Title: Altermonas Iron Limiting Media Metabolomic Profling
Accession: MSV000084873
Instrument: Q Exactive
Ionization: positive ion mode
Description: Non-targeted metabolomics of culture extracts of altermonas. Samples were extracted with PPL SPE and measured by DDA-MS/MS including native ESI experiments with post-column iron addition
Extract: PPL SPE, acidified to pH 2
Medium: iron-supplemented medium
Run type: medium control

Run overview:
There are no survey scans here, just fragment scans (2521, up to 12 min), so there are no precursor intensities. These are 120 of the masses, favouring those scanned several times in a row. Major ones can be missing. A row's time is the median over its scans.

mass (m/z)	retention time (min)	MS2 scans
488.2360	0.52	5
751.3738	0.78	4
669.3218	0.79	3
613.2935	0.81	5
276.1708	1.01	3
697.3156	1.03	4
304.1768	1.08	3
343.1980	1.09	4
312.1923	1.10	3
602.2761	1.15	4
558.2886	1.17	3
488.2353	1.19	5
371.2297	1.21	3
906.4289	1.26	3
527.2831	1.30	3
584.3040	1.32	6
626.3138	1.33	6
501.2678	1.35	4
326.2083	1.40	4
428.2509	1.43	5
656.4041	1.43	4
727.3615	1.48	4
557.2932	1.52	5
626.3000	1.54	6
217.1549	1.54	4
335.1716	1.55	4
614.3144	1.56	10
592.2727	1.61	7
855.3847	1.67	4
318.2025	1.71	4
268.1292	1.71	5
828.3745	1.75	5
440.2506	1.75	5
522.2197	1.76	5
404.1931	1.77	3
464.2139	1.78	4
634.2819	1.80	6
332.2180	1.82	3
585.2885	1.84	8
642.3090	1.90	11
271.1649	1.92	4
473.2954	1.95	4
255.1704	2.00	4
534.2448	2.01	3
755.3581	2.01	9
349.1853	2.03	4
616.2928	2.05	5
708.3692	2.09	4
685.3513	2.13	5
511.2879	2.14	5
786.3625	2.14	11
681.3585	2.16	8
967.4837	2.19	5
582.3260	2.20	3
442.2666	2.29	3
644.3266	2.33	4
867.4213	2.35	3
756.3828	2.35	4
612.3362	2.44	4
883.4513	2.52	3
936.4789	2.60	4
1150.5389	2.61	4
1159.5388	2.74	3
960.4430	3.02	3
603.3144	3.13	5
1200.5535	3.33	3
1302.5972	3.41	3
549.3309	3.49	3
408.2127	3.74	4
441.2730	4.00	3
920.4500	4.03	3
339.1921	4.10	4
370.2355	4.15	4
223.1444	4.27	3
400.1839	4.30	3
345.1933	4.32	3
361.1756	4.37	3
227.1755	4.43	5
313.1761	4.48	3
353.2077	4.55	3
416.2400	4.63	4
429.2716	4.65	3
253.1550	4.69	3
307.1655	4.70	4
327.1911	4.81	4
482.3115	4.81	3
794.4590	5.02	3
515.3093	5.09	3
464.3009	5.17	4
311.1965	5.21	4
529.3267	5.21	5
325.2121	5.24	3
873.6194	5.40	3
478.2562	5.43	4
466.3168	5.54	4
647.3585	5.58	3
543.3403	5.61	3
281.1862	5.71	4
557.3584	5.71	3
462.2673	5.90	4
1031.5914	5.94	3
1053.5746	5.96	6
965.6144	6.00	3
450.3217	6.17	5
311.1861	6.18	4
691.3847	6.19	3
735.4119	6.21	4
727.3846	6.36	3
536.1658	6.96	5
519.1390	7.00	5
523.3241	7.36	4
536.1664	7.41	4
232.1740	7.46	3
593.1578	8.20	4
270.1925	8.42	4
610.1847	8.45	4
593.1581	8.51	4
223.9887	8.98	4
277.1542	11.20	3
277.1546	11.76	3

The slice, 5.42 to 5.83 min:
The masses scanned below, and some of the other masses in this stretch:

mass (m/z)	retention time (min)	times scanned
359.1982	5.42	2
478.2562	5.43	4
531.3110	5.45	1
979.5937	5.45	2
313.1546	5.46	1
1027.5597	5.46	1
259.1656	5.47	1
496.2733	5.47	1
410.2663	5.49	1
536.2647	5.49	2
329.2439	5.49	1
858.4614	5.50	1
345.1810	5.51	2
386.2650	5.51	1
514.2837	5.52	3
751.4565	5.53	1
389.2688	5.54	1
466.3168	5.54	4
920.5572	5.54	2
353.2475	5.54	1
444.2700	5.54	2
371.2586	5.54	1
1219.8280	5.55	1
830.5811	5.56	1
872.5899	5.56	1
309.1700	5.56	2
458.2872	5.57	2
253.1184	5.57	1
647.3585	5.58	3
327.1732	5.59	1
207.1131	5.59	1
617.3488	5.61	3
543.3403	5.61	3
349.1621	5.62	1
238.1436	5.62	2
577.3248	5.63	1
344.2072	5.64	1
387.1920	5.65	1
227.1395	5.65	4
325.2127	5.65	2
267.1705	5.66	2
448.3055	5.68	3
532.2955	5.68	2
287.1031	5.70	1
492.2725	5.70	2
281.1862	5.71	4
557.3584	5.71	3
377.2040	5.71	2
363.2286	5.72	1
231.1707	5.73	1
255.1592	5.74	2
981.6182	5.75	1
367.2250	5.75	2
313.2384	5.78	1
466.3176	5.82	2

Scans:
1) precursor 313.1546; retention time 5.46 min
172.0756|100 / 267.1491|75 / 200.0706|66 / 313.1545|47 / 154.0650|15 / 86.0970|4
C18H21N2O3+; most likely C18H20N2O3 as [M+H]+. No structure assigned. Likely class: Carboxylic acids and derivatives.
Peak formulas, by exact mass: m/z 86.0970 C5H12N+; m/z 154.0650 C11H8N+; m/z 172.0756 C11H10NO+; m/z 200.0706 C12H10NO2+; m/z 267.1491 C17H19N2O+ (CH2O2 lost); m/z 313.1545 C18H21N2O3+ precursor

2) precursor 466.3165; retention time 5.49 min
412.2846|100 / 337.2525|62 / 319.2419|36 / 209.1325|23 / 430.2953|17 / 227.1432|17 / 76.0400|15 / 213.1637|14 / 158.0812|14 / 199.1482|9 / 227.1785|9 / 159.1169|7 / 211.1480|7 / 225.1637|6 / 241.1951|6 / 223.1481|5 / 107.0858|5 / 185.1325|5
glycocholic acid, C26H43NO6, [M+H]+, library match (level 2). SMILES O=C(CCC(C)C1CCC2C3C(O)CC4CC(O)CCC4(C)C3CC(O)C12C)NCC(=O)O.
Peak formulas, by exact mass: m/z 76.0400 C2H6NO2+; m/z 107.0858 C8H11+; m/z 158.0812 C7H12NO3+ (*C(C)CCC(=O)NCC(=O)O); m/z 159.1169 C12H15+; m/z 185.1325 C14H17+; m/z 199.1482 C15H19+; m/z 209.1325 C16H17+; m/z 211.1480 C16H19+; m/z 213.1637 C16H21+; m/z 223.1481 C17H19+; m/z 225.1637 C17H21+; m/z 227.1432 C16H19O+; m/z 241.1951 C18H25+; m/z 319.2419 C24H31+; m/z 337.2525 C24H33O+; m/z 412.2846 C26H38NO3+ (3 H2O lost); m/z 430.2953 C26H40NO4+ (2 H2O lost)

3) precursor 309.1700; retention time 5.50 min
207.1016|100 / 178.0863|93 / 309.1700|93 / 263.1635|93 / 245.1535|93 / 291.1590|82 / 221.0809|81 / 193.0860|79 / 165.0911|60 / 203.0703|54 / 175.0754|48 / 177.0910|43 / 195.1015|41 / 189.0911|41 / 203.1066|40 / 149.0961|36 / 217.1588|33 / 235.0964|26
C17H25O5+; most likely C17H24O5 as [M+H]+. No structure assigned.
Peak formulas, by exact mass: m/z 149.0961 C10H13O+; m/z 165.0911 C10H13O2+; m/z 175.0754 C11H11O2+; m/z 177.0910 C11H13O2+; m/z 189.0911 C12H13O2+; m/z 193.0860 C11H13O3+; m/z 195.1015 C11H15O3+; m/z 203.1066 C13H15O2+; m/z 207.1016 C12H15O3+; m/z 217.1588 C15H21O+ (C2H4O4 lost); m/z 221.0809 C12H13O4+ (C5H12O lost); m/z 235.0964 C13H15O4+ (C4H10O lost); m/z 245.1535 C16H21O2+ (CH2O2 + H2O lost); m/z 263.1635 C16H23O3+ (CH2O2 lost); m/z 291.1590 C17H23O4+ (H2O lost); m/z 309.1700 C17H25O5+ precursor
Candidates for C17H24O5 [M+H]+, with the chance of each: 0.31 Cytosporin A, CCCCCC1=C(C=O)C2OC(C)(C)C(O)CC23OC3C1=O; 0.69 none of these

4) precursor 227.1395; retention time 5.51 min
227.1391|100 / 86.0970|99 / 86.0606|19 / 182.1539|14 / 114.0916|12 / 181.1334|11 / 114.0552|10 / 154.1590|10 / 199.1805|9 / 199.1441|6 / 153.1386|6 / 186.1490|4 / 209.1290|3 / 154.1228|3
The ion is C11H19N2O3+.
Peak formulas, by exact mass: m/z 86.0606 C4H8NO+; m/z 86.0970 C5H12N+; m/z 114.0552 C5H8NO2+; m/z 114.0916 C6H12NO+; m/z 153.1386 C9H17N2+ (C2H2O3 lost); m/z 181.1334 C10H17N2O+ (CH2O2 lost); m/z 199.1441 C10H19N2O2+ (CO lost); m/z 227.1391 C11H19N2O3+ precursor

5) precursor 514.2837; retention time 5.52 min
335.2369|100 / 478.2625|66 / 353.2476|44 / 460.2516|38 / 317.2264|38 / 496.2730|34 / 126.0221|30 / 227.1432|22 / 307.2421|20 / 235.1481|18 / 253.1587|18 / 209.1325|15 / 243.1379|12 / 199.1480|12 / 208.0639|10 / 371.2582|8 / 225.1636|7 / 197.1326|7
The ion is C26H44NO7S+.
Peak formulas, by exact mass: m/z 126.0221 C2H8NO3S+; m/z 197.1326 C15H17+; m/z 199.1480 C15H19+; m/z 208.0639 C7H14NO4S+; m/z 209.1325 C16H17+; m/z 225.1636 C17H21+; m/z 227.1432 C16H19O+; m/z 235.1481 C18H19+; m/z 243.1379 C16H19O2+; m/z 253.1587 C18H21O+; m/z 307.2421 C23H31+; m/z 317.2264 C24H29+; m/z 335.2369 C24H31O+; m/z 353.2476 C24H33O2+; m/z 371.2582 C24H35O3+; m/z 460.2516 C26H38NO4S+ (3 H2O lost); m/z 478.2625 C26H40NO5S+ (2 H2O lost); m/z 496.2730 C26H42NO6S+ (H2O lost)

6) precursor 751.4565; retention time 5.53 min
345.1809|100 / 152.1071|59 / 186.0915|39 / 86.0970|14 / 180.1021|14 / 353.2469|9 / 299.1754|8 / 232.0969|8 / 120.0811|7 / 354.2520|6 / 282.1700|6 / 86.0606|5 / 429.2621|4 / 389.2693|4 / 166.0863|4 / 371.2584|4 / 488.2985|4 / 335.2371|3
Small ions: 152.1071 C9H14NO+, 120.0811 C8H10N+, 86.0970 C5H12N+.

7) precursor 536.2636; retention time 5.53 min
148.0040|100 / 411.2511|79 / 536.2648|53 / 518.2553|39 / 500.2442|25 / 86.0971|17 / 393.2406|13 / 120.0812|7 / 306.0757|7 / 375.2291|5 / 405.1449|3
C26H43NO7S, [M+Na]+: CC(CCC(=O)NCCS(=O)(=O)O)C1CCC2C3C(O)CC4CC(=O)CCC4(C)C3CC(O)C12C or an isomer (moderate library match).
Peak formulas, by exact mass: m/z 148.0040 C2H7NNaO3S+; m/z 411.2511 C24H36NaO4+; m/z 536.2648 C26H43NNaO7S+ precursor

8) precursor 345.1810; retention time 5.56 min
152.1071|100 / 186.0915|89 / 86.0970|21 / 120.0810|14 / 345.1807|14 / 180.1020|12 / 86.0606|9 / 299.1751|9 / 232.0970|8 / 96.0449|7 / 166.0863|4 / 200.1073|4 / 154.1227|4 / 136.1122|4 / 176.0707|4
The ion is C19H25N2O4+.
Peak formulas, by exact mass: m/z 86.0606 C4H8NO+; m/z 86.0970 C5H12N+; m/z 96.0449 C5H6NO+; m/z 120.0810 C8H10N+; m/z 152.1071 C9H14NO+; m/z 166.0863 C9H12NO2+; m/z 180.1020 C10H14NO2+; m/z 186.0915 C12H12NO+; m/z 200.1073 C13H14NO+; m/z 232.0970 C13H14NO3+; m/z 299.1751 C18H23N2O2+ (CH2O2 lost); m/z 345.1807 C19H25N2O4+ precursor

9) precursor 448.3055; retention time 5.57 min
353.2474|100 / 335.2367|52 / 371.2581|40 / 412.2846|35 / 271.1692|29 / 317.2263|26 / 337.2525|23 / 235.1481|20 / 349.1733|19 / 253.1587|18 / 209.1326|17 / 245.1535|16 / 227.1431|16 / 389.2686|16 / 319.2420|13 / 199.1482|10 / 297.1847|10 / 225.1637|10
Ion formula probably C26H42NO5+.
Peak formulas, by exact mass: m/z 199.1482 C15H19+; m/z 209.1326 C16H17+; m/z 225.1637 C17H21+; m/z 227.1431 C16H19O+; m/z 235.1481 C18H19+; m/z 245.1535 C16H21O2+; m/z 271.1692 C18H23O2+; m/z 317.2263 C24H29+; m/z 319.2420 C24H31+; m/z 335.2367 C24H31O+; m/z 337.2525 C24H33O+; m/z 353.2474 C24H33O2+; m/z 371.2581 C24H35O3+ (C2H7NO2 lost); m/z 389.2686 C24H37O4+ (C2H5NO lost); m/z 412.2846 C26H38NO3+ (2 H2O lost)

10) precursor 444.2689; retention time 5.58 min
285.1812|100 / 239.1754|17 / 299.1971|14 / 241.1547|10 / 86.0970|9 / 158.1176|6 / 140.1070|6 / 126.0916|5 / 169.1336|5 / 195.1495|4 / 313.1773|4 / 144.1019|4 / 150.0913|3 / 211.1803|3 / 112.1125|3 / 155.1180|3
C21H38N3O7+; most likely C21H37N3O7 as [M+H]+. No structure assigned.
Peak formulas, by exact mass: m/z 86.0970 C5H12N+; m/z 126.0916 C7H12NO+; m/z 140.1070 C8H14NO+; m/z 158.1176 C8H16NO2+; m/z 169.1336 C9H17N2O+; m/z 239.1754 C13H23N2O2+; m/z 241.1547 C12H21N2O3+; m/z 285.1812 C14H25N2O4+; m/z 299.1971 C15H27N2O4+

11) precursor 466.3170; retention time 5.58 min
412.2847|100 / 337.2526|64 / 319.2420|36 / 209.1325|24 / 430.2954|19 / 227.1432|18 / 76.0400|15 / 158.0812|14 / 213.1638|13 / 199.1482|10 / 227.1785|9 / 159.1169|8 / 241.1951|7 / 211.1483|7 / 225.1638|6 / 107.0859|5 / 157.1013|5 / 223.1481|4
Level 2: glycocholic acid | C26H43NO6 | [M+H]+ | CC(CCC(=O)NCC(=O)O)C1CCC2C3C(O)CC4CC(O)CCC4(C)C3CC(O)C12C.
Peak formulas, by exact mass: m/z 76.0400 C2H6NO2+; m/z 107.0859 C8H11+; m/z 157.1013 C12H13+; m/z 158.0812 C7H12NO3+ (*C(C)CCC(=O)NCC(=O)O); m/z 159.1169 C12H15+; m/z 199.1482 C15H19+; m/z 209.1325 C16H17+; m/z 211.1483 C16H19+; m/z 213.1638 C16H21+; m/z 223.1481 C17H19+; m/z 225.1638 C17H21+; m/z 227.1432 C16H19O+; m/z 241.1951 C18H25+; m/z 319.2420 C24H31+; m/z 337.2526 C24H33O+; m/z 412.2847 C26H38NO3+ (3 H2O lost); m/z 430.2954 C26H40NO4+ (2 H2O lost)

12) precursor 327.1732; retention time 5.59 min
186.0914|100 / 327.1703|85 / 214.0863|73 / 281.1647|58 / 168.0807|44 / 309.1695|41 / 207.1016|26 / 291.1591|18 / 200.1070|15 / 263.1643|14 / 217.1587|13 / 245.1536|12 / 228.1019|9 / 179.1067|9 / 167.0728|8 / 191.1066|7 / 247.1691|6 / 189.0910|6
C19H23N2O3+; most likely C19H22N2O3 as [M+H]+. No structure assigned.
Peak formulas, by exact mass: m/z 168.0807 C12H10N+; m/z 179.1067 C11H15O2+; m/z 186.0914 C12H12NO+; m/z 189.0910 C12H13O2+; m/z 191.1066 C12H15O2+; m/z 200.1070 C13H14NO+; m/z 207.1016 C12H15O3+; m/z 214.0863 C13H12NO2+; m/z 217.1587 C15H21O+; m/z 228.1019 C14H14NO2+ (C5H9NO lost); m/z 245.1536 C16H21O2+ (C3H2N2O lost); m/z 281.1647 C18H21N2O+ (CH2O2 lost); m/z 327.1703 C19H23N2O3+ precursor

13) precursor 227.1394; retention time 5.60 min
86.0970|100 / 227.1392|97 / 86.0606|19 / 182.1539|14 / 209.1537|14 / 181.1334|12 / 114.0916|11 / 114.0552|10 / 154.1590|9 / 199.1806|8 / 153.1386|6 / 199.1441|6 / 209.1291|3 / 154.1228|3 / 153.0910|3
The ion is C11H19N2O3+.
Peak formulas, by exact mass: m/z 86.0606 C4H8NO+; m/z 86.0970 C5H12N+; m/z 114.0552 C5H8NO2+; m/z 114.0916 C6H12NO+; m/z 153.1386 C9H17N2+ (C2H2O3 lost); m/z 181.1334 C10H17N2O+ (CH2O2 lost); m/z 199.1441 C10H19N2O2+ (CO lost); m/z 227.1392 C11H19N2O3+ precursor

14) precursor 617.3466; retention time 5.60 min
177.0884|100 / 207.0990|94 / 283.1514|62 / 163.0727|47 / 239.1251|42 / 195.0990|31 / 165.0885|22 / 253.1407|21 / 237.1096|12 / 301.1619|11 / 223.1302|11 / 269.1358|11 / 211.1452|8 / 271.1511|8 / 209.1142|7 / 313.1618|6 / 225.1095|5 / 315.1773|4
Ion formula probably C23H45N12O8+.
Peak formulas, by exact mass: m/z 163.0727 C6H7N6+; m/z 165.0885 C6H9N6+; m/z 177.0884 C7H9N6+; m/z 195.0990 C7H11N6O+; m/z 207.0990 C8H11N6O+; m/z 211.1452 C11H19N2O2+; m/z 223.1302 C9H15N6O+; m/z 225.1095 C8H13N6O2+; m/z 237.1096 C9H13N6O2+; m/z 239.1251 C9H15N6O2+; m/z 253.1407 C10H17N6O2+; m/z 269.1358 C10H17N6O3+
Candidates for C23H44N12O8 [M+H]+, with the chance of each: 0.21 COCN(COC)c1nc(NCNc2nc(N(COC)COC)nc(N(COC)COC)n2)nc(N(COC)COC)n1; 0.79 none of these

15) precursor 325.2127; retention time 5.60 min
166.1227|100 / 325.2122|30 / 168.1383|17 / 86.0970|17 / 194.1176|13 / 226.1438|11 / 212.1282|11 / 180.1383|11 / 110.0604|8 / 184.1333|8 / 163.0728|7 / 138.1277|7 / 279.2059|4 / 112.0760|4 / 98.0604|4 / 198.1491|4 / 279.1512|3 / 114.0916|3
The ion is C17H29N2O4+.
Peak formulas, by exact mass: m/z 86.0970 C5H12N+; m/z 110.0604 C6H8NO+; m/z 112.0760 C6H10NO+; m/z 138.1277 C9H16N+; m/z 166.1227 C10H16NO+; m/z 168.1383 C10H18NO+; m/z 180.1383 C11H18NO+; m/z 184.1333 C10H18NO2+; m/z 194.1176 C11H16NO2+; m/z 212.1282 C11H18NO3+; m/z 226.1438 C12H20NO3+ (C5H9NO lost); m/z 279.2059 C16H27N2O2+ (CH2O2 lost); m/z 325.2122 C17H29N2O4+ precursor

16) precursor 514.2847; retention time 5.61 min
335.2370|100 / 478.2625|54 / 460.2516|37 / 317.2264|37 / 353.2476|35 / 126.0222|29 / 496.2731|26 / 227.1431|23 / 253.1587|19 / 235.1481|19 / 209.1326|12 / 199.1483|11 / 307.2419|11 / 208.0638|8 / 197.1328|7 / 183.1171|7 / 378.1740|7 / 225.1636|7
Comes out with scan 7, and together they fit one molecule, C26H43NO7S, as [M+Na]+ there and [M+H]+ here. That would make the ion C26H44NO7S+.
Peak formulas, by exact mass: m/z 126.0222 C2H8NO3S+; m/z 183.1171 C14H15+; m/z 197.1328 C15H17+; m/z 199.1483 C15H19+; m/z 208.0638 C7H14NO4S+; m/z 209.1326 C16H17+; m/z 225.1636 C17H21+; m/z 227.1431 C16H19O+; m/z 235.1481 C18H19+; m/z 253.1587 C18H21O+; m/z 307.2419 C23H31+; m/z 317.2264 C24H29+; m/z 335.2370 C24H31O+; m/z 353.2476 C24H33O2+; m/z 460.2516 C26H38NO4S+ (3 H2O lost); m/z 478.2625 C26H40NO5S+ (2 H2O lost); m/z 496.2731 C26H42NO6S+ (H2O lost)

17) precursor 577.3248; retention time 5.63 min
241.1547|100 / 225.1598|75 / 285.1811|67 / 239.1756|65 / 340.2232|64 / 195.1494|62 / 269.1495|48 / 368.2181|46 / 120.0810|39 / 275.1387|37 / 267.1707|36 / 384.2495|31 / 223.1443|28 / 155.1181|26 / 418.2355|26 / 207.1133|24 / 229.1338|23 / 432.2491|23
Small ions: 155.1181 C8H15N2O+, 120.0810 C8H10N+. Possible markers: 120.0810 (phenylalanine immonium).

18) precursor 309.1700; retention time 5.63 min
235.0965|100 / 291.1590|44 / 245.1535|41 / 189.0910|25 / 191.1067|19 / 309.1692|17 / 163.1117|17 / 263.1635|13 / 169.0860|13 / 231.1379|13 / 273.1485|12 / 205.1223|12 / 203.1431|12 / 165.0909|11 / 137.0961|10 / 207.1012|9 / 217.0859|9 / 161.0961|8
The ion is C17H25O5+.
Peak formulas, by exact mass: m/z 137.0961 C9H13O+; m/z 161.0961 C11H13O+; m/z 163.1117 C11H15O+; m/z 165.0909 C10H13O2+; m/z 169.0860 C9H13O3+; m/z 189.0910 C12H13O2+; m/z 191.1067 C12H15O2+; m/z 203.1431 C14H19O+; m/z 205.1223 C13H17O2+; m/z 207.1012 C12H15O3+; m/z 231.1379 C15H19O2+ (C2H6O3 lost); m/z 235.0965 C13H15O4+ (C4H10O lost); m/z 245.1535 C16H21O2+ (CH2O2 + H2O lost); m/z 263.1635 C16H23O3+ (CH2O2 lost); m/z 273.1485 C17H21O3+ (2 H2O lost); m/z 291.1590 C17H23O4+ (H2O lost); m/z 309.1692 C17H25O5+ precursor

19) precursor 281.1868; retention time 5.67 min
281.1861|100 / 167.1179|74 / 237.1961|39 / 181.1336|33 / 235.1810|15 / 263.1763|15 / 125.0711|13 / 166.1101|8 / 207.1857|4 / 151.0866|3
The ion is C15H25N2O3+.
Peak formulas, by exact mass: m/z 125.0711 C6H9N2O+; m/z 151.0866 C8H11N2O+; m/z 166.1101 C9H14N2O+•; m/z 167.1179 C9H15N2O+; m/z 181.1336 C10H17N2O+; m/z 207.1857 C13H23N2+ (C2H2O3 lost); m/z 235.1810 C14H23N2O+ (CH2O2 lost); m/z 237.1961 C14H25N2O+ (CO2 lost); m/z 263.1763 C15H23N2O2+ (H2O lost); m/z 281.1861 C15H25N2O3+ precursor

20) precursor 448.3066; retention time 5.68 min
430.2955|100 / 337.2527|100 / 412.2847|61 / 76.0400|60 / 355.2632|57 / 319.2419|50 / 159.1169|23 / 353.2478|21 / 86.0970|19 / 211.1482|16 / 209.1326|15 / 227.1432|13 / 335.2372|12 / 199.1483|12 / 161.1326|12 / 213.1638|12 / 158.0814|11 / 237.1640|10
The ion is C26H42NO5+.
Peak formulas, by exact mass: m/z 76.0400 C2H6NO2+; m/z 86.0970 C5H12N+; m/z 158.0814 C7H12NO3+; m/z 159.1169 C12H15+; m/z 161.1326 C12H17+; m/z 199.1483 C15H19+; m/z 209.1326 C16H17+; m/z 211.1482 C16H19+; m/z 213.1638 C16H21+; m/z 227.1432 C16H19O+; m/z 237.1640 C18H21+; m/z 319.2419 C24H31+; m/z 335.2372 C24H31O+; m/z 337.2527 C24H33O+; m/z 353.2478 C24H33O2+; m/z 355.2632 C24H35O2+ (C2H7NO3 lost); m/z 412.2847 C26H38NO3+ (2 H2O lost); m/z 430.2955 C26H40NO4+ (H2O lost)

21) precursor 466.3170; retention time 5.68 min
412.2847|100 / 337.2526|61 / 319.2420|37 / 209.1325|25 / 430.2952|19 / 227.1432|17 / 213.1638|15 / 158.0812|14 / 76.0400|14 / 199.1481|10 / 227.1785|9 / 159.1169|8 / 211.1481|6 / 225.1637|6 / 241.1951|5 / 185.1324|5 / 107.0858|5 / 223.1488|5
Neutral formula C26H43NO6 ([M+H]+); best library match glycocholic acid, SMILES CC(CCC(=O)NCC(=O)O)C1CCC2C3C(O)CC4CC(O)CCC4(C)C3CC(O)C12C.
Peak formulas, by exact mass: m/z 76.0400 C2H6NO2+; m/z 107.0858 C8H11+; m/z 158.0812 C7H12NO3+ (*C(C)CCC(=O)NCC(=O)O); m/z 159.1169 C12H15+; m/z 185.1324 C14H17+; m/z 199.1481 C15H19+; m/z 209.1325 C16H17+; m/z 211.1481 C16H19+; m/z 213.1638 C16H21+; m/z 223.1488 C17H19+; m/z 225.1637 C17H21+; m/z 227.1432 C16H19O+; m/z 241.1951 C18H25+; m/z 319.2420 C24H31+; m/z 337.2526 C24H33O+; m/z 412.2847 C26H38NO3+ (3 H2O lost); m/z 430.2952 C26H40NO4+ (2 H2O lost)

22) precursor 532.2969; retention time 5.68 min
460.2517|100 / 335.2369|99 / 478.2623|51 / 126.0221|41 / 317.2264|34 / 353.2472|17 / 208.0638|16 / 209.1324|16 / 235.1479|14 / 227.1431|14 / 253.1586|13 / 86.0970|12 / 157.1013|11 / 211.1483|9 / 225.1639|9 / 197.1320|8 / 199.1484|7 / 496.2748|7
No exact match. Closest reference: a known compound, CC(CCC(=O)NCCS(=O)(=O)O)C1CCC2C3C(O)CC4CC(=O)CCC4(C)C3CC(O)C12C ([M+H]+ 514.2833), shifted by +18.0106 (+H2O). Ion formula C26H46NO8S+. Suggests water added: a hydrated form, or a less dehydrated ion of the same compound. Treat the relationship as a lead only.
Peak formulas, by exact mass: m/z 126.0221 C2H8NO3S+; m/z 157.1013 C12H13+; m/z 197.1320 C15H17+; m/z 199.1484 C15H19+; m/z 208.0638 C7H14NO4S+; m/z 209.1324 C16H17+; m/z 211.1483 C16H19+; m/z 225.1639 C17H21+; m/z 227.1431 C16H19O+; m/z 235.1479 C18H19+; m/z 253.1586 C18H21O+; m/z 317.2264 C24H29+; m/z 335.2369 C24H31O+; m/z 353.2472 C24H33O2+; m/z 460.2517 C26H38NO4S+; m/z 478.2623 C26H40NO5S+ (3 H2O lost); m/z 496.2748 C26H42NO6S+ (2 H2O lost)

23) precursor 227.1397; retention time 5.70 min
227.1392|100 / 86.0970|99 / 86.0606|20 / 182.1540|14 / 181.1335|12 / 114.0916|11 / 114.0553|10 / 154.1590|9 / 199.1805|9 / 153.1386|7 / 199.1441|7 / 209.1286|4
The ion is C11H19N2O3+. Likely class: Carboxylic acids and derivatives.
Peak formulas, by exact mass: m/z 86.0606 C4H8NO+; m/z 86.0970 C5H12N+; m/z 114.0553 C5H8NO2+; m/z 114.0916 C6H12NO+; m/z 153.1386 C9H17N2+ (C2H2O3 lost); m/z 181.1335 C10H17N2O+ (CH2O2 lost); m/z 199.1441 C10H19N2O2+ (CO lost); m/z 227.1392 C11H19N2O3+ precursor

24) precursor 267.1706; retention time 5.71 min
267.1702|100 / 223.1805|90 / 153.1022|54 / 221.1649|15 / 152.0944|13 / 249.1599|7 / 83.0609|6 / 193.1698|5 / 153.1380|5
The ion is C14H23N2O3+.
Peak formulas, by exact mass: m/z 83.0609 C4H7N2+; m/z 152.0944 C8H12N2O+•; m/z 153.1022 C8H13N2O+; m/z 153.1380 C9H17N2+; m/z 193.1698 C12H21N2+ (C2H2O3 lost); m/z 221.1649 C13H21N2O+ (CH2O2 lost); m/z 223.1805 C13H23N2O+ (CO2 lost); m/z 249.1599 C14H21N2O2+ (H2O lost); m/z 267.1702 C14H23N2O3+ precursor

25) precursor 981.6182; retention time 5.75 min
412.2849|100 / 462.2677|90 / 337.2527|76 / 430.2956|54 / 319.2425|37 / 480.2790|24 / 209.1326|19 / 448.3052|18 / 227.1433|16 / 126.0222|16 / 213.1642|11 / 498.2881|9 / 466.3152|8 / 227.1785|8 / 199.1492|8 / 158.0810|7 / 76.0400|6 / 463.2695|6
Small ions: 158.0810 C7H12NO3+, 76.0400 C2H6NO2+.

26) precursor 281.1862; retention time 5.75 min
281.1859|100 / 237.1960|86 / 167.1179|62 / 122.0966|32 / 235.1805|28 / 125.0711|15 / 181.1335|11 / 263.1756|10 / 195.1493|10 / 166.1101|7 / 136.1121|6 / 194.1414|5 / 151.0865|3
The ion is C15H25N2O3+.
Peak formulas, by exact mass: m/z 122.0966 C8H12N+; m/z 125.0711 C6H9N2O+; m/z 136.1121 C9H14N+; m/z 167.1179 C9H15N2O+; m/z 181.1335 C10H17N2O+; m/z 195.1493 C11H19N2O+ (C4H6O2 lost); m/z 235.1805 C14H23N2O+ (CH2O2 lost); m/z 237.1960 C14H25N2O+ (CO2 lost); m/z 263.1756 C15H23N2O2+ (H2O lost); m/z 281.1859 C15H25N2O3+ precursor

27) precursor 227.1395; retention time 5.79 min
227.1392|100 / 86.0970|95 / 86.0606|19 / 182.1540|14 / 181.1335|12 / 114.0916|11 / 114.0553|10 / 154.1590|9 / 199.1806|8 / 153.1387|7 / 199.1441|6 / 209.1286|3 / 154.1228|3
The ion is C11H19N2O3+.
Peak formulas, by exact mass: m/z 86.0606 C4H8NO+; m/z 86.0970 C5H12N+; m/z 114.0553 C5H8NO2+; m/z 114.0916 C6H12NO+; m/z 153.1387 C9H17N2+ (C2H2O3 lost); m/z 181.1335 C10H17N2O+ (CH2O2 lost); m/z 199.1441 C10H19N2O2+ (CO lost); m/z 227.1392 C11H19N2O3+ precursor

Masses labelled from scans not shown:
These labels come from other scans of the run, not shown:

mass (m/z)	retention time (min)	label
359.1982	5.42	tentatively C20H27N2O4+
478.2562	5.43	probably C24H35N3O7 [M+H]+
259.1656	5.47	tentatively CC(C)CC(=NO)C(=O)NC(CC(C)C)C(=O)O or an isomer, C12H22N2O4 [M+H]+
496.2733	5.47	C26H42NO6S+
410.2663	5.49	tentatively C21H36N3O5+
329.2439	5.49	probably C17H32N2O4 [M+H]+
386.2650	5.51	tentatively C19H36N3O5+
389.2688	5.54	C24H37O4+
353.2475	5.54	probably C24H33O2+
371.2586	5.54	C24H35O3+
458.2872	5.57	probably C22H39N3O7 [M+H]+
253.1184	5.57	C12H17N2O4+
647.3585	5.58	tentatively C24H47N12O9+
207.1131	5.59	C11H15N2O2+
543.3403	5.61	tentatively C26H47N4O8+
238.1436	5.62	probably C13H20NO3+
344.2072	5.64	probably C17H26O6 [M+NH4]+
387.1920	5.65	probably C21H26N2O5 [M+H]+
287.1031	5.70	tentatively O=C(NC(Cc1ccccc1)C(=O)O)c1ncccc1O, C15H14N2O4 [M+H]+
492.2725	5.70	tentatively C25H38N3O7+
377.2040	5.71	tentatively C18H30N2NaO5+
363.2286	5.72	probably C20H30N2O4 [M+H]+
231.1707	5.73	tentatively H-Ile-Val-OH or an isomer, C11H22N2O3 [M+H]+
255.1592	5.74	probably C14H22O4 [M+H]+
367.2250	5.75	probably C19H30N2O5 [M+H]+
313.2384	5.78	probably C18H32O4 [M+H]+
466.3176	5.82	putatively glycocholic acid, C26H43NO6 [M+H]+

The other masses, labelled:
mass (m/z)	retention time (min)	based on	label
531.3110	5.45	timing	probably [M+NH4]+ of the molecule that gives 536.2647 (C26H43NO7S)
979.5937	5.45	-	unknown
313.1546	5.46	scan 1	probably C18H20N2O3 [M+H]+
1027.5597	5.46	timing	probably [2M+H]+ of the molecule that gives 536.2647 (C26H43NO7S)
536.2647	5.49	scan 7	tentatively CC(CCC(=O)NCCS(=O)(=O)O)C1CCC2C3C(O)CC4CC(=O)CCC4(C)C3CC(O)C12C or an isomer, C26H43NO7S [M+Na]+
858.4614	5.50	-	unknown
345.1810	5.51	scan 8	C19H25N2O4+
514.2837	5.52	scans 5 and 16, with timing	probably [M+H]+ of the molecule that gives 536.2647 (C26H43NO7S)
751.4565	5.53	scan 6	unknown
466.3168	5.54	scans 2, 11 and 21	putatively glycocholic acid, C26H43NO6 [M+H]+
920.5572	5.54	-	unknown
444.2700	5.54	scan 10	probably C21H37N3O7 [M+H]+
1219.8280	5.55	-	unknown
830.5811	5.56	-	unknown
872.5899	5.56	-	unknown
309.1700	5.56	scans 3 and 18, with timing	probably [M+H-H2O]+ of the molecule that gives 344.2072 (C17H26O6)
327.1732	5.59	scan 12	probably C19H22N2O3 [M+H]+
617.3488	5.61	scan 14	tentatively C23H45N12O8+
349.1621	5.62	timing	probably [M+Na]+ of the molecule that gives 344.2072 (C17H26O6)
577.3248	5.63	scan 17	unknown
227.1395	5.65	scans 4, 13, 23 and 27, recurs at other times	C11H19N2O3+ (perhaps background, or a peak's tail)
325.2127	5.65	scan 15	C17H29N2O4+
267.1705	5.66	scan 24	C14H23N2O3+
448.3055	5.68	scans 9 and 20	tentatively C26H42NO5+
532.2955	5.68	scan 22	C26H46NO8S+
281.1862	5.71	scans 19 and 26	C15H25N2O3+
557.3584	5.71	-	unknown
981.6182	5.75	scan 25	unknown

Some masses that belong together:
- At 5.49 min, 4 masses probably come from one molecule, tentatively CC(CCC(=O)NCCS(=O)(=O)O)C1CCC2C3C(O)CC4CC(=O)CCC4(C)C3CC(O)C12C or an isomer (C26H43NO7S): 536.2647 [M+Na]+, 514.2837 [M+H]+, 531.3110 [M+NH4]+ and 1027.5597 [2M+H]+.
- At 5.64 min, 3 masses probably come from one molecule, C17H26O6: 344.2072 [M+NH4]+, 349.1621 [M+Na]+ and 309.1700 [M+H-H2O]+.